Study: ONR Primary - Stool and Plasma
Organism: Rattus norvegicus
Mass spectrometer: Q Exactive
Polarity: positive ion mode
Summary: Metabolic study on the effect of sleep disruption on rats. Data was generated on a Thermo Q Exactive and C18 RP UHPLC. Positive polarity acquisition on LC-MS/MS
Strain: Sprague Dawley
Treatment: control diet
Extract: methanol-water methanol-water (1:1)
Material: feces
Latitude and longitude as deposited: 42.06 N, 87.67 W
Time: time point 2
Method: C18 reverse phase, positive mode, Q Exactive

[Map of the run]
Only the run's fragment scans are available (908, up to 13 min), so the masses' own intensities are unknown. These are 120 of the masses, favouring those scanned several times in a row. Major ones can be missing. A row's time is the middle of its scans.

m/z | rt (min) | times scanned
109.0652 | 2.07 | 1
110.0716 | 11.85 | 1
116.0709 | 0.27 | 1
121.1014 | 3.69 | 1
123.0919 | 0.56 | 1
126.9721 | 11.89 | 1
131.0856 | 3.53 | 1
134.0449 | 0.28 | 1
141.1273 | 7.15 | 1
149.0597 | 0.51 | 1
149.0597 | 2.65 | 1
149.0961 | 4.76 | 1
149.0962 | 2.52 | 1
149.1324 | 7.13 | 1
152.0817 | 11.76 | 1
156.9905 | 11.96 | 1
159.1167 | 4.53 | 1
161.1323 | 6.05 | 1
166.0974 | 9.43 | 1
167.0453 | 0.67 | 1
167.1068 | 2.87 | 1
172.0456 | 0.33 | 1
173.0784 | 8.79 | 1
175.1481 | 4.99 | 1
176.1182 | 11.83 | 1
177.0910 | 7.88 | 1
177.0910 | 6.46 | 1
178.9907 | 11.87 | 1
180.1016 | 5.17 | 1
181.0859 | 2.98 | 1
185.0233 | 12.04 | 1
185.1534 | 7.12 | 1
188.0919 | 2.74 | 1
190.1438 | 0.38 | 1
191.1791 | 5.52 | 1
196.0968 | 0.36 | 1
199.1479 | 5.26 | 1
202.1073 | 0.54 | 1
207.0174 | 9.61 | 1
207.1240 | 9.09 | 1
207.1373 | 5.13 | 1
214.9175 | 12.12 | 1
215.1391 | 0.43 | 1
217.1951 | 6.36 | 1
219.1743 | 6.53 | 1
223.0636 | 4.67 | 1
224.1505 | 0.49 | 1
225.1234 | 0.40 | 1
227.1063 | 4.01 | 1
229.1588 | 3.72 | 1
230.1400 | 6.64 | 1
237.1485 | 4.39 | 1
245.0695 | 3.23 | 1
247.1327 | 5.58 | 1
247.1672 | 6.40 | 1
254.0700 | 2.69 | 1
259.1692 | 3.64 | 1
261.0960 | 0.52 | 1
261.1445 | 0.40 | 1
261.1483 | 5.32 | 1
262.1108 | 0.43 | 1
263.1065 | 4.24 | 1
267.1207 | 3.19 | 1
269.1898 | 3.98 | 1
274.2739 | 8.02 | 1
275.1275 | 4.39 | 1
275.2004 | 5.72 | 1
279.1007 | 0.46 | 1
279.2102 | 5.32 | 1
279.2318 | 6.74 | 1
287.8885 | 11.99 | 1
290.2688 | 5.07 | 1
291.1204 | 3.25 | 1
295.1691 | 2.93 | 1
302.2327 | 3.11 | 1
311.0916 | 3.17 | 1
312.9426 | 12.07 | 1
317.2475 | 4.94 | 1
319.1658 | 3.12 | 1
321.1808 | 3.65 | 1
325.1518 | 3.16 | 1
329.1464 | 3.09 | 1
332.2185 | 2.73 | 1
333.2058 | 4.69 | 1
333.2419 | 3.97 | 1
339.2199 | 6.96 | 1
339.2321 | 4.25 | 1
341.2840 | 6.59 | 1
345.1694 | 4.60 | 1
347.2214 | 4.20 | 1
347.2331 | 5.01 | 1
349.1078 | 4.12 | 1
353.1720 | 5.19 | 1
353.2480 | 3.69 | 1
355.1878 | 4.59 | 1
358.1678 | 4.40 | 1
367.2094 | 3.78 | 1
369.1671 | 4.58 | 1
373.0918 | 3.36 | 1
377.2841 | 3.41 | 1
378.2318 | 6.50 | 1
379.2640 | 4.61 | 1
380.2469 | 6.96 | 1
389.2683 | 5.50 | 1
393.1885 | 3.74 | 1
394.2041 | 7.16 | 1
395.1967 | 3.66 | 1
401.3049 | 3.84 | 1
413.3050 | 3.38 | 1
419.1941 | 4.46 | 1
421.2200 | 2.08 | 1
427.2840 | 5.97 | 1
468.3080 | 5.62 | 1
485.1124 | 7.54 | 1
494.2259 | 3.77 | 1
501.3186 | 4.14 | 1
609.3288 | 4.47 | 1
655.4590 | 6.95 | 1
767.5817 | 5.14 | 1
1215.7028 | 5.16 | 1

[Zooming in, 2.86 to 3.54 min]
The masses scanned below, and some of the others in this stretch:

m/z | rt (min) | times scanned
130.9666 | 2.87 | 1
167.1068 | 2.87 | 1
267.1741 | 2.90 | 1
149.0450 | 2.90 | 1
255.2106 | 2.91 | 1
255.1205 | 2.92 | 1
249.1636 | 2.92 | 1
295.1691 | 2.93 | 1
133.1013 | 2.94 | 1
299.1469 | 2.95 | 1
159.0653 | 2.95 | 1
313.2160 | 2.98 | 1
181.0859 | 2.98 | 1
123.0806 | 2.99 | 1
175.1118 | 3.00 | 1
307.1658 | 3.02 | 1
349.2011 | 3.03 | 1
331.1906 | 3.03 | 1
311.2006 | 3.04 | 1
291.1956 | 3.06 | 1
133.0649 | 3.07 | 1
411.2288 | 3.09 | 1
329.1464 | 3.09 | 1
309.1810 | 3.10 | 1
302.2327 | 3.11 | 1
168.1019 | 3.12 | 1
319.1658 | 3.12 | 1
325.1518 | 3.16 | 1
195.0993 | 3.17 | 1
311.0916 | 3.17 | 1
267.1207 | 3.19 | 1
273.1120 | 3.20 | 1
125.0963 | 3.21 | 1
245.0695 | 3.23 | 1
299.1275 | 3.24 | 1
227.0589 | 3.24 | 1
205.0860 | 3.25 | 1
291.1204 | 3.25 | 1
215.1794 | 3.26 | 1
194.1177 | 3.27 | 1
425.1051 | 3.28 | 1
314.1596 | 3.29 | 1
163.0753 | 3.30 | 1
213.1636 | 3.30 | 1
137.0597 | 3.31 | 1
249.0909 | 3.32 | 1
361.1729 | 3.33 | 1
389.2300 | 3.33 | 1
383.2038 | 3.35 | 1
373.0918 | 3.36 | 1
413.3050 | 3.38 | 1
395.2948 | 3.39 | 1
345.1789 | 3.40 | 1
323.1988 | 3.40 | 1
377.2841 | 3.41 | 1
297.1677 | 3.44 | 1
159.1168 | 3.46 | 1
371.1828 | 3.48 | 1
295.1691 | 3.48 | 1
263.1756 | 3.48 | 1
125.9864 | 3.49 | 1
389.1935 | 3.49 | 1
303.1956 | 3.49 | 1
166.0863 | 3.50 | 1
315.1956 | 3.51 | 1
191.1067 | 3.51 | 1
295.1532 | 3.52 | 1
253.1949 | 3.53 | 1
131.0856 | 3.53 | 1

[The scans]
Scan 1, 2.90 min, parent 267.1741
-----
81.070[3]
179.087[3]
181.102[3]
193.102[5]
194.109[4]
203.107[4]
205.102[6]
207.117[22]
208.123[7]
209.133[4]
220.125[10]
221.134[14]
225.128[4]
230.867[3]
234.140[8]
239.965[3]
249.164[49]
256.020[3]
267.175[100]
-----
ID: Ion formula C19H23O+; adduct and structure open. (p = 0.99).
Peak formulas, by exact mass: 81.070: C6H9+; 179.087: C14H11+ (C5H12O lost); 181.102: C14H13+ (C5H10O lost); 193.102: C15H13+ (C4H10O lost); 205.102: C16H13+; 207.117: C16H15+ (C3H8O lost); 209.133: C16H17+ (C3H6O lost); 220.125: C17H16+•; 221.134: C17H17+ (C2H6O lost); 225.128: C16H17O+ (C3H6 lost); 249.164: C19H21+ (H2O lost); 267.175: precursor

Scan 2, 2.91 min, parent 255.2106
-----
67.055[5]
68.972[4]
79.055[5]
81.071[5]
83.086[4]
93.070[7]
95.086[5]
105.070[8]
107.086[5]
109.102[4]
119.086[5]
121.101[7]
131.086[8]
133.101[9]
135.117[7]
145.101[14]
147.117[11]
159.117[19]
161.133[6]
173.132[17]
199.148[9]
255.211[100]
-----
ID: Ion formula C19H27+; adduct and structure open. (p = 1.00). Likely class: Steroids and steroid derivatives.
Peak formulas, by exact mass: 67.055: C5H7+; 79.055: C6H7+; 81.071: C6H9+; 83.086: C6H11+; 93.070: C7H9+; 95.086: C7H11+; 105.070: C8H9+; 107.086: C8H11+; 109.102: C8H13+; 119.086: C9H11+; 121.101: C9H13+; 131.086: C10H11+; 133.101: C10H13+; 135.117: C10H15+; 145.101: C11H13+; 147.117: C11H15+; 159.117: C12H15+ (C7H12 lost); 161.133: C12H17+ (C7H10 lost); 173.132: C13H17+ (C6H10 lost); 199.148: C15H19+ (C4H8 lost); 255.211: precursor

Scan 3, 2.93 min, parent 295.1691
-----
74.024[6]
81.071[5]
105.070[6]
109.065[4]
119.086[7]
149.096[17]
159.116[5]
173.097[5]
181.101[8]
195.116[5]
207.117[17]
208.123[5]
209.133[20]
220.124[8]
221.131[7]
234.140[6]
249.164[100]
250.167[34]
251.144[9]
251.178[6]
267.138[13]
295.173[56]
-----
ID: Neutral losses: C2H4 to 267.138, CH2O2 to 249.164. Small ions: 149.096 C10H13O+, 119.086 C9H11+, 105.070 C8H9+, 81.071 C6H9+, 74.024 C2H4NO2+. Formula: undetermined. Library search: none.

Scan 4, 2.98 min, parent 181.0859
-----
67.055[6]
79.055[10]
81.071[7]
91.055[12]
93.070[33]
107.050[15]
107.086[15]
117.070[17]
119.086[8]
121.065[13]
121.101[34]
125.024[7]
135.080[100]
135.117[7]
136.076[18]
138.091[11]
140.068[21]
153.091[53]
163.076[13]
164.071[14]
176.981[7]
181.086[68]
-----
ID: Ion formula C10H13O3+; adduct and structure open. (p = 1.00).
Peak formulas, by exact mass: 67.055: C5H7+; 79.055: C6H7+; 81.071: C6H9+; 91.055: C7H7+ (C3H6O3 lost); 93.070: C7H9+ (C3H4O3 lost); 107.050: C7H7O+ (C3H6O2 lost); 107.086: C8H11+ (C2H2O3 lost); 117.070: C9H9+ (CH2O2 + H2O lost); 119.086: C9H11+ (CH2O3 lost); 121.065: C8H9O+ (C2H4O2 lost); 125.024: C6H5O3+ (C4H8 lost); 135.080: C9H11O+ (CH2O2 lost); 153.091: C9H13O2+ (CO lost); 163.076: C10H11O2+ (H2O lost); 181.086: precursor

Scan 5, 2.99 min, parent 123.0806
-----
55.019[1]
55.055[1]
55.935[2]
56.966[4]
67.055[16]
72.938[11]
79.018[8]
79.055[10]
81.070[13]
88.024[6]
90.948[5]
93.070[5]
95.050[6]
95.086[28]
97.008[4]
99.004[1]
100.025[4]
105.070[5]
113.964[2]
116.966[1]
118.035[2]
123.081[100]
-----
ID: Ion formula C8H11O+; adduct and structure open. (p = 1.00).
Peak formulas, by exact mass: 55.019: C3H3O+ (C5H8 lost); 55.055: C4H7+ (C4H4O lost); 67.055: C5H7+ (C3H4O lost); 79.018: C5H3O+ (C3H8 lost); 79.055: C6H7+ (C2H4O lost); 81.070: C6H9+ (C2H2O lost); 93.070: C7H9+ (CH2O lost); 95.050: C6H7O+ (C2H4 lost); 95.086: C7H11+ (CO lost); 105.070: C8H9+ (H2O lost); 123.081: precursor

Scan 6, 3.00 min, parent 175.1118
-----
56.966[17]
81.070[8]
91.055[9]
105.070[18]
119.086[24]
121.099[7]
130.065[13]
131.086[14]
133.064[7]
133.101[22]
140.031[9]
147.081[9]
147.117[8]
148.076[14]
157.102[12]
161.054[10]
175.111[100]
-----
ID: Ion formula C12H15O+; adduct and structure open. (p = 0.99).
Peak formulas, by exact mass: 81.070: C6H9+ (C6H6O lost); 91.055: C7H7+ (C5H8O lost); 105.070: C8H9+ (C4H6O lost); 119.086: C9H11+ (C3H4O lost); 131.086: C10H11+ (C2H4O lost); 133.064: C9H9O+ (C3H6 lost); 133.101: C10H13+ (C2H2O lost); 147.081: C10H11O+ (C2H4 lost); 147.117: C11H15+ (CO lost); 157.102: C12H13+ (H2O lost); 175.111: precursor

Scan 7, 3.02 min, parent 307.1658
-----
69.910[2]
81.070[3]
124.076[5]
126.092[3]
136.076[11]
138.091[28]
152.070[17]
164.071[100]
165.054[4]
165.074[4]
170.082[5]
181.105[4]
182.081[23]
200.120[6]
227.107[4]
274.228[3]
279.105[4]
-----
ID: Ion formula C16H23N2O4+; adduct and structure open. (p = 0.99).
Peak formulas, by exact mass: 124.076: C7H10NO+; 136.076: C8H10NO+; 138.091: C8H12NO+; 152.070: C8H10NO2+; 164.071: C9H10NO2+; 170.082: C8H12NO3+; 182.081: C9H12NO3+; 227.107: C15H15O2+

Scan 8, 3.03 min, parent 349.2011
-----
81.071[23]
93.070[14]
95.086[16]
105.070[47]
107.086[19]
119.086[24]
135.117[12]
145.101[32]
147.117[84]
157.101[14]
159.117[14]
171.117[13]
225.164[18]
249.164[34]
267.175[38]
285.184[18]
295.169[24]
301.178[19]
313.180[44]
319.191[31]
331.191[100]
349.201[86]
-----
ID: Ion formula C20H29O5+; adduct and structure open. (p = 1.00).
Peak formulas, by exact mass: 81.071: C6H9+; 93.070: C7H9+; 95.086: C7H11+; 105.070: C8H9+; 107.086: C8H11+; 119.086: C9H11+; 135.117: C10H15+; 145.101: C11H13+; 147.117: C11H15+; 157.101: C12H13+; 159.117: C12H15+; 171.117: C13H15+; 225.164: C17H21+; 249.164: C19H21+; 267.175: C19H23O+; 295.169: C20H23O2+ (3 H2O lost); 313.180: C20H25O3+ (2 H2O lost); 319.191: C19H27O4+ (CH2O lost); 331.191: C20H27O4+ (H2O lost); 349.201: precursor

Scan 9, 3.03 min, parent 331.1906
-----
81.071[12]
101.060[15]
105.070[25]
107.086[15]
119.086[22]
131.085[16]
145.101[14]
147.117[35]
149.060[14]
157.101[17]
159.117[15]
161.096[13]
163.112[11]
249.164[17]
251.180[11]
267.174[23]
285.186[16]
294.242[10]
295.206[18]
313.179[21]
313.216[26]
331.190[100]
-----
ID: Ion formula C20H27O4+; adduct and structure open. (p = 1.00).
Peak formulas, by exact mass: 81.071: C6H9+; 101.060: C5H9O2+; 105.070: C8H9+; 107.086: C8H11+; 119.086: C9H11+; 131.085: C10H11+; 145.101: C11H13+; 147.117: C11H15+; 149.060: C9H9O2+; 157.101: C12H13+; 159.117: C12H15+; 161.096: C11H13O+; 163.112: C11H15O+; 249.164: C19H21+; 251.180: C19H23+ (CH4O4 lost); 267.174: C19H23O+ (CH2O2 + H2O lost); 285.186: C19H25O2+ (CH2O2 lost); 331.190: precursor

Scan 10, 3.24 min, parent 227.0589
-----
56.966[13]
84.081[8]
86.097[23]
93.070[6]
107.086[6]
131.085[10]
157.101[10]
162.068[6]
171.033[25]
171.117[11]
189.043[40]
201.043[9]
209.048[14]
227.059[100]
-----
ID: Neutral losses: H2O to 209.048. Small ions: 107.086 C8H11+, 93.070 C7H9+, 84.081 C5H10N+. Possible markers: 84.081 (lysine or pipecolate immonium). Formula candidates: C10H12ClN2O2+, score 0.30. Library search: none.

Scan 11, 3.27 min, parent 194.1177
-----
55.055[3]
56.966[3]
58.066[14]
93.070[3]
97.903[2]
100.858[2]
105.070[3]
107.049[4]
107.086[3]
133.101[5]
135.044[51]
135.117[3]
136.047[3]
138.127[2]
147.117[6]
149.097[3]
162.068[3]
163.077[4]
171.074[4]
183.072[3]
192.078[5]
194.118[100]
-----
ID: Ion formula C11H16NO2+; adduct and structure open. This scan alone may not settle the call. (p = 0.95).
Candidates for C11H16NO2 [M]+, with the chance of each: (4-carboxyphenyl)methyl-trimethylazanium, C[N+](C)(C)Cc1ccc(C(=O)O)cc1 17%; none of these 83%
Peak formulas, by exact mass: 55.055: C4H7+; 58.066: C3H8N+; 93.070: C7H9+; 105.070: C8H9+ (C3H7NO2 lost); 107.049: C7H7O+ (C4H9NO lost); 107.086: C8H11+ (C3H5NO2 lost); 133.101: C10H13+ (CH3NO2 lost); 135.044: C8H7O2+ (C3H9N lost); 135.117: C10H15+ (CHNO2 lost); 149.097: C10H13O+ (CH3NO lost); 194.118: precursor

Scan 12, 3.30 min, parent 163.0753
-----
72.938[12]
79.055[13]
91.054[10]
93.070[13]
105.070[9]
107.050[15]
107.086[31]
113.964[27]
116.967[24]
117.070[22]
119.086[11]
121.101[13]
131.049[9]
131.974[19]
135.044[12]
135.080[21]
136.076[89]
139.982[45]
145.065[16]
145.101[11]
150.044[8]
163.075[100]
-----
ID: Ion formula C10H11O2+; adduct and structure open.

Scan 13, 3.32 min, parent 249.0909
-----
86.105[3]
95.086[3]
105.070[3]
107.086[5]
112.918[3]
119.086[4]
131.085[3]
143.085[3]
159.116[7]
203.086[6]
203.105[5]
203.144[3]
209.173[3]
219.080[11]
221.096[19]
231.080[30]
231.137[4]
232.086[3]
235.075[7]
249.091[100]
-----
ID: Ion C17H13O2+, likely [M+H]+ of C17H12O2; structure open. (p = 0.71).
Peak formulas, by exact mass: 203.086: C16H11+ (CH2O2 lost); 219.080: C16H11O+ (CH2O lost); 221.096: C16H13O+ (CO lost); 231.080: C17H11O+ (H2O lost); 235.075: C16H11O2+ (CH2 lost); 249.091: precursor

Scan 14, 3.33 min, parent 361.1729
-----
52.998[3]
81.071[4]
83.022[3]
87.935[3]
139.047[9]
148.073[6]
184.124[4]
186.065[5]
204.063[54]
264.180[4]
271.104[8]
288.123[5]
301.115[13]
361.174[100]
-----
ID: Best ion formula, uncertain: C17H26N2NaO5+. This scan alone may not settle the call. (p = 0.73).
Peak formulas, by exact mass: 81.071: C6H9+; 139.047: C4H8N2NaO2+; 148.073: C7H11NNaO+; 204.063: C9H11NNaO3+; 288.123: C16H18NO4+; 361.174: precursor

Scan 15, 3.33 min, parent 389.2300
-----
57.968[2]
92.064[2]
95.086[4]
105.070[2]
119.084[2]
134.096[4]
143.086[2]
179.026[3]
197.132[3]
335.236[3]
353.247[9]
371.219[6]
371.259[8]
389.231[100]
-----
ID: Ion C21H34NaO5+, likely [M+Na]+ of C21H34O5; structure open.

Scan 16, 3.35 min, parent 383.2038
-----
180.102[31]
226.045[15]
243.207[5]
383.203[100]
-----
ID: Best ion formula, uncertain: C18H32NaO7+. This scan alone may not settle the call.

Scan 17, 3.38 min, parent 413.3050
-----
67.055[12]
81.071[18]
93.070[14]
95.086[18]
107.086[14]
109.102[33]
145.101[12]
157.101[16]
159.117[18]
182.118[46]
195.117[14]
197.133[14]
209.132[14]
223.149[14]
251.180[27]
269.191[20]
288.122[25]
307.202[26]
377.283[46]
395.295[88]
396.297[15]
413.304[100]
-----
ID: Ion C27H41O3+, likely [M+H-2H2O]+ of C27H44O5; structure open. (p = 0.75). Likely class: Steroids and steroid derivatives.
Peak formulas, by exact mass: 67.055: C5H7+; 81.071: C6H9+; 93.070: C7H9+; 95.086: C7H11+; 107.086: C8H11+; 109.102: C8H13+; 145.101: C11H13+; 157.101: C12H13+; 159.117: C12H15+; 195.117: C15H15+; 197.133: C15H17+; 209.132: C16H17+; 223.149: C17H19+; 251.180: C19H23+; 269.191: C19H25O+; 377.283: C27H37O+ (2 H2O lost); 395.295: C27H39O2+ (H2O lost); 413.304: precursor

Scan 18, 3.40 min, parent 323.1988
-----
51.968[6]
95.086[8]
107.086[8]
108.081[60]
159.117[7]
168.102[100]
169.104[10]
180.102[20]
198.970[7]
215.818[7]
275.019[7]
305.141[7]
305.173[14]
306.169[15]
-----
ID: Small ions: 159.117 C12H15+, 108.081 C7H10N+, 107.086 C8H11+, 95.086 C7H11+. Formula: undetermined. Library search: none.

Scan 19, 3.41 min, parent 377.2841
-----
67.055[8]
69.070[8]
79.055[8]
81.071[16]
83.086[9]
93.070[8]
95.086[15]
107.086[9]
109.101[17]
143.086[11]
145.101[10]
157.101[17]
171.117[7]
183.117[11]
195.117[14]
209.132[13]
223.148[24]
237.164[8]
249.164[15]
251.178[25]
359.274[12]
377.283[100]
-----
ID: Ion C27H37O+, likely [M+H-2H2O]+ of C27H40O3; structure open. (p = 0.71).
Candidates for C27H40O3 [M+H-2H2O]+, with the chance of each: Calcipotriol, C=C1C(=CC=C2CCCC3(C)C2CCC3C(C)C=CC(O)C2CC2)CC(O)CC1O 37%; CC(C=CC(O)C1CC1)C1CCC2C3=CC=C4CC(O)CC(O)C4(C)C3CCC21C 16%; none of these 47%
Peak formulas, by exact mass: 67.055: C5H7+; 69.070: C5H9+; 79.055: C6H7+; 81.071: C6H9+; 83.086: C6H11+; 93.070: C7H9+; 95.086: C7H11+; 107.086: C8H11+; 109.101: C8H13+; 143.086: C11H11+; 145.101: C11H13+; 157.101: C12H13+; 171.117: C13H15+; 183.117: C14H15+; 195.117: C15H15+; 209.132: C16H17+; 223.148: C17H19+; 237.164: C18H21+; 249.164: C19H21+; 359.274: C27H35+ (H2O lost); 377.283: precursor

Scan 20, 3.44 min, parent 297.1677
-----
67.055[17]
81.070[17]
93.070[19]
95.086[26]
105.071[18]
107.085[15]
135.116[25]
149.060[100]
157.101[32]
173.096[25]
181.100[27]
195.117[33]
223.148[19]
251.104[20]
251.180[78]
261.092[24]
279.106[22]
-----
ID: Neutral losses: C6H10O5 to 135.116. Small ions: 157.101 C12H13+, 107.085 C8H11+, 105.071 C8H9+, 95.086 C7H11+, 93.070 C7H9+, 81.070 C6H9+, 67.055 C5H7+. Formula: undetermined. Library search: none.

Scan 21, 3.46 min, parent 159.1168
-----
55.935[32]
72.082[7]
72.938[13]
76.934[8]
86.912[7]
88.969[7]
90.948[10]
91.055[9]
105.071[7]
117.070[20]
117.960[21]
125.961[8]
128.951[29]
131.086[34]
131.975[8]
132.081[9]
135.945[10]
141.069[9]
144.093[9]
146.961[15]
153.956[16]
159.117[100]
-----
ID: Ion formula C12H15+; adduct and structure open. This scan alone may not settle the call.

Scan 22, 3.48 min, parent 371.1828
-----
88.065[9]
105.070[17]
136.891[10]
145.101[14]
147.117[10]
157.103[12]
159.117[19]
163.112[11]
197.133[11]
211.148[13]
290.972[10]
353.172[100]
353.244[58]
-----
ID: Best ion formula, uncertain: C20H28NaO5+. (p = 0.53).
Peak formulas, by exact mass: 105.070: C8H9+; 145.101: C11H13+; 147.117: C11H15+; 159.117: C12H15+; 163.112: C11H15O+; 197.133: C15H17+; 211.148: C16H19+; 353.172: C20H26NaO4+ (H2O lost)

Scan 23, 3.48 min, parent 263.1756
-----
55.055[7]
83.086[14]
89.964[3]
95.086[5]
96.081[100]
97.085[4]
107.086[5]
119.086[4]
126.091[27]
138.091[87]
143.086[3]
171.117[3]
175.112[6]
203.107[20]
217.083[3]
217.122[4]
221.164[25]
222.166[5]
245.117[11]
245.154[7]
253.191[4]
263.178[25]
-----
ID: Best ion formula, uncertain: C15H23N2O2+. (p = 0.58).
Peak formulas, by exact mass: 55.055: C4H7+; 83.086: C6H11+; 95.086: C7H11+; 96.081: C6H10N+; 107.086: C8H11+; 126.091: C7H12NO+; 138.091: C8H12NO+; 175.112: C12H15O+ (C3H8N2O lost); 203.107: C13H15O2+ (C2H8N2 lost); 217.122: C14H17O2+ (CH6N2 lost); 221.164: C13H21N2O+ (C2H2O lost); 263.178: precursor

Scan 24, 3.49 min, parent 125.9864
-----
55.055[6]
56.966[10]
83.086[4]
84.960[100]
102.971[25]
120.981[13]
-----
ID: Reads as calcium adduct ion (CaC3H4NO2+). (p = 0.65)

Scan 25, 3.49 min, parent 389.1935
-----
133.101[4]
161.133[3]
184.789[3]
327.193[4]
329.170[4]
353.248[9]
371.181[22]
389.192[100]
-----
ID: Best ion formula, uncertain: C20H30NaO6+.

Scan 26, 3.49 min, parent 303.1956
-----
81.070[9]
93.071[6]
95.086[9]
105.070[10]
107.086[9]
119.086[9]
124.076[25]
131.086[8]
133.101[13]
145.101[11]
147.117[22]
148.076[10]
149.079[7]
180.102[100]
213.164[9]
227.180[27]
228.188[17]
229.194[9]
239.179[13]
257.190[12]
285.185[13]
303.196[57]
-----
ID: Best ion formula, uncertain: C19H27O3+.

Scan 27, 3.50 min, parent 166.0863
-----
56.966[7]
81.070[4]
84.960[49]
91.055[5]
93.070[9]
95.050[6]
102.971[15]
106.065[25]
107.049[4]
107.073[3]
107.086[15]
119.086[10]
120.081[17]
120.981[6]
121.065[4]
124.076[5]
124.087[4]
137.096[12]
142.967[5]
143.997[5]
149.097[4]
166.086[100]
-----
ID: Ion C9H12NO2+, likely [M+H]+ of C9H11NO2; structure open.

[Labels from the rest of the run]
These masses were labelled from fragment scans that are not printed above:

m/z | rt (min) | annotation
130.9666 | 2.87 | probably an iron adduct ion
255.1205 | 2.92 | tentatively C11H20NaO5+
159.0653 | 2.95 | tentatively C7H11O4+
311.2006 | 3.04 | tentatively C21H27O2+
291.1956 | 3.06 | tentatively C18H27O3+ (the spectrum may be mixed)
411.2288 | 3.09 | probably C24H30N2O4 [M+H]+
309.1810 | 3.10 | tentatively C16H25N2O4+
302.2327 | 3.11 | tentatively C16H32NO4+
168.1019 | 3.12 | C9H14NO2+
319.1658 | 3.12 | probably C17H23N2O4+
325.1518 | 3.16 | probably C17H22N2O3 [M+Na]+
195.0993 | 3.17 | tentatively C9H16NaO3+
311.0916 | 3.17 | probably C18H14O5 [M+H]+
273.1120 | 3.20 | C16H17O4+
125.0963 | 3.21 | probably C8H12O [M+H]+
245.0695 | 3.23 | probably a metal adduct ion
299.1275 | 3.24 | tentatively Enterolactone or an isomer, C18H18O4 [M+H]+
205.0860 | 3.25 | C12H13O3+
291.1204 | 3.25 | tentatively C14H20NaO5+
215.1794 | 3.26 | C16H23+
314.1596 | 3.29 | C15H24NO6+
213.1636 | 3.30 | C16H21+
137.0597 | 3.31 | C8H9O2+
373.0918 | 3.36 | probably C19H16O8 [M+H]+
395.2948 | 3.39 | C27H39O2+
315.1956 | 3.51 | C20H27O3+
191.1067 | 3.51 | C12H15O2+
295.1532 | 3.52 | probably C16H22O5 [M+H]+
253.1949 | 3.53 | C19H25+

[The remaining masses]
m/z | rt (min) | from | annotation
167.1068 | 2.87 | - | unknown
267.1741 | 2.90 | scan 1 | C19H23O+
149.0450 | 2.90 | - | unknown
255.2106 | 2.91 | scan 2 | C19H27+
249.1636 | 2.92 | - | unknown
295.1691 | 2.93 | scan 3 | unknown
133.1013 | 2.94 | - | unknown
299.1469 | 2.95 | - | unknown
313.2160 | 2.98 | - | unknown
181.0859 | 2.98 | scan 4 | C10H13O3+
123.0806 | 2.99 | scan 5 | C8H11O+
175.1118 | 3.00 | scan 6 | C12H15O+
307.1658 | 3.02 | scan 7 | C16H23N2O4+
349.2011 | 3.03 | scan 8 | C20H29O5+
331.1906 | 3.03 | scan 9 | C20H27O4+
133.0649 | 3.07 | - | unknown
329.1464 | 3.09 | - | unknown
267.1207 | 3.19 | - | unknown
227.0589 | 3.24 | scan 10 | unknown
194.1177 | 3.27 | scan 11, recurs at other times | probably C11H16NO2+ (perhaps background, or a peak's tail)
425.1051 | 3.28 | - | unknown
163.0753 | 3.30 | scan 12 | probably C10H11O2+
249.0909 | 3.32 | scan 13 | probably C17H12O2 [M+H]+
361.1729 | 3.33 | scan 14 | tentatively C17H26N2NaO5+
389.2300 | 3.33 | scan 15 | probably C21H34O5 [M+Na]+
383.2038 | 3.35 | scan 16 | tentatively C18H32NaO7+
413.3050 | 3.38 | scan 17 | probably C27H44O5 [M+H-2H2O]+
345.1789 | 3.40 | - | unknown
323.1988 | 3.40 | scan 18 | unknown
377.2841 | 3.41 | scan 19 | probably C27H40O3 [M+H-2H2O]+
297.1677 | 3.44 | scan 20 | unknown
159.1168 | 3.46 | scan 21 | probably C12H15+
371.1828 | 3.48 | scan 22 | tentatively C20H28NaO5+
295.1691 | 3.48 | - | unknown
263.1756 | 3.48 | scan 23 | tentatively C15H23N2O2+
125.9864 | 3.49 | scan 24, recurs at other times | probably a calcium adduct ion (perhaps background, or a peak's tail)
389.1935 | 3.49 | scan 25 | tentatively C20H30NaO6+
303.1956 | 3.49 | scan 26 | tentatively C19H27O3+
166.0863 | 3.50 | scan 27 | probably C9H11NO2 [M+H]+
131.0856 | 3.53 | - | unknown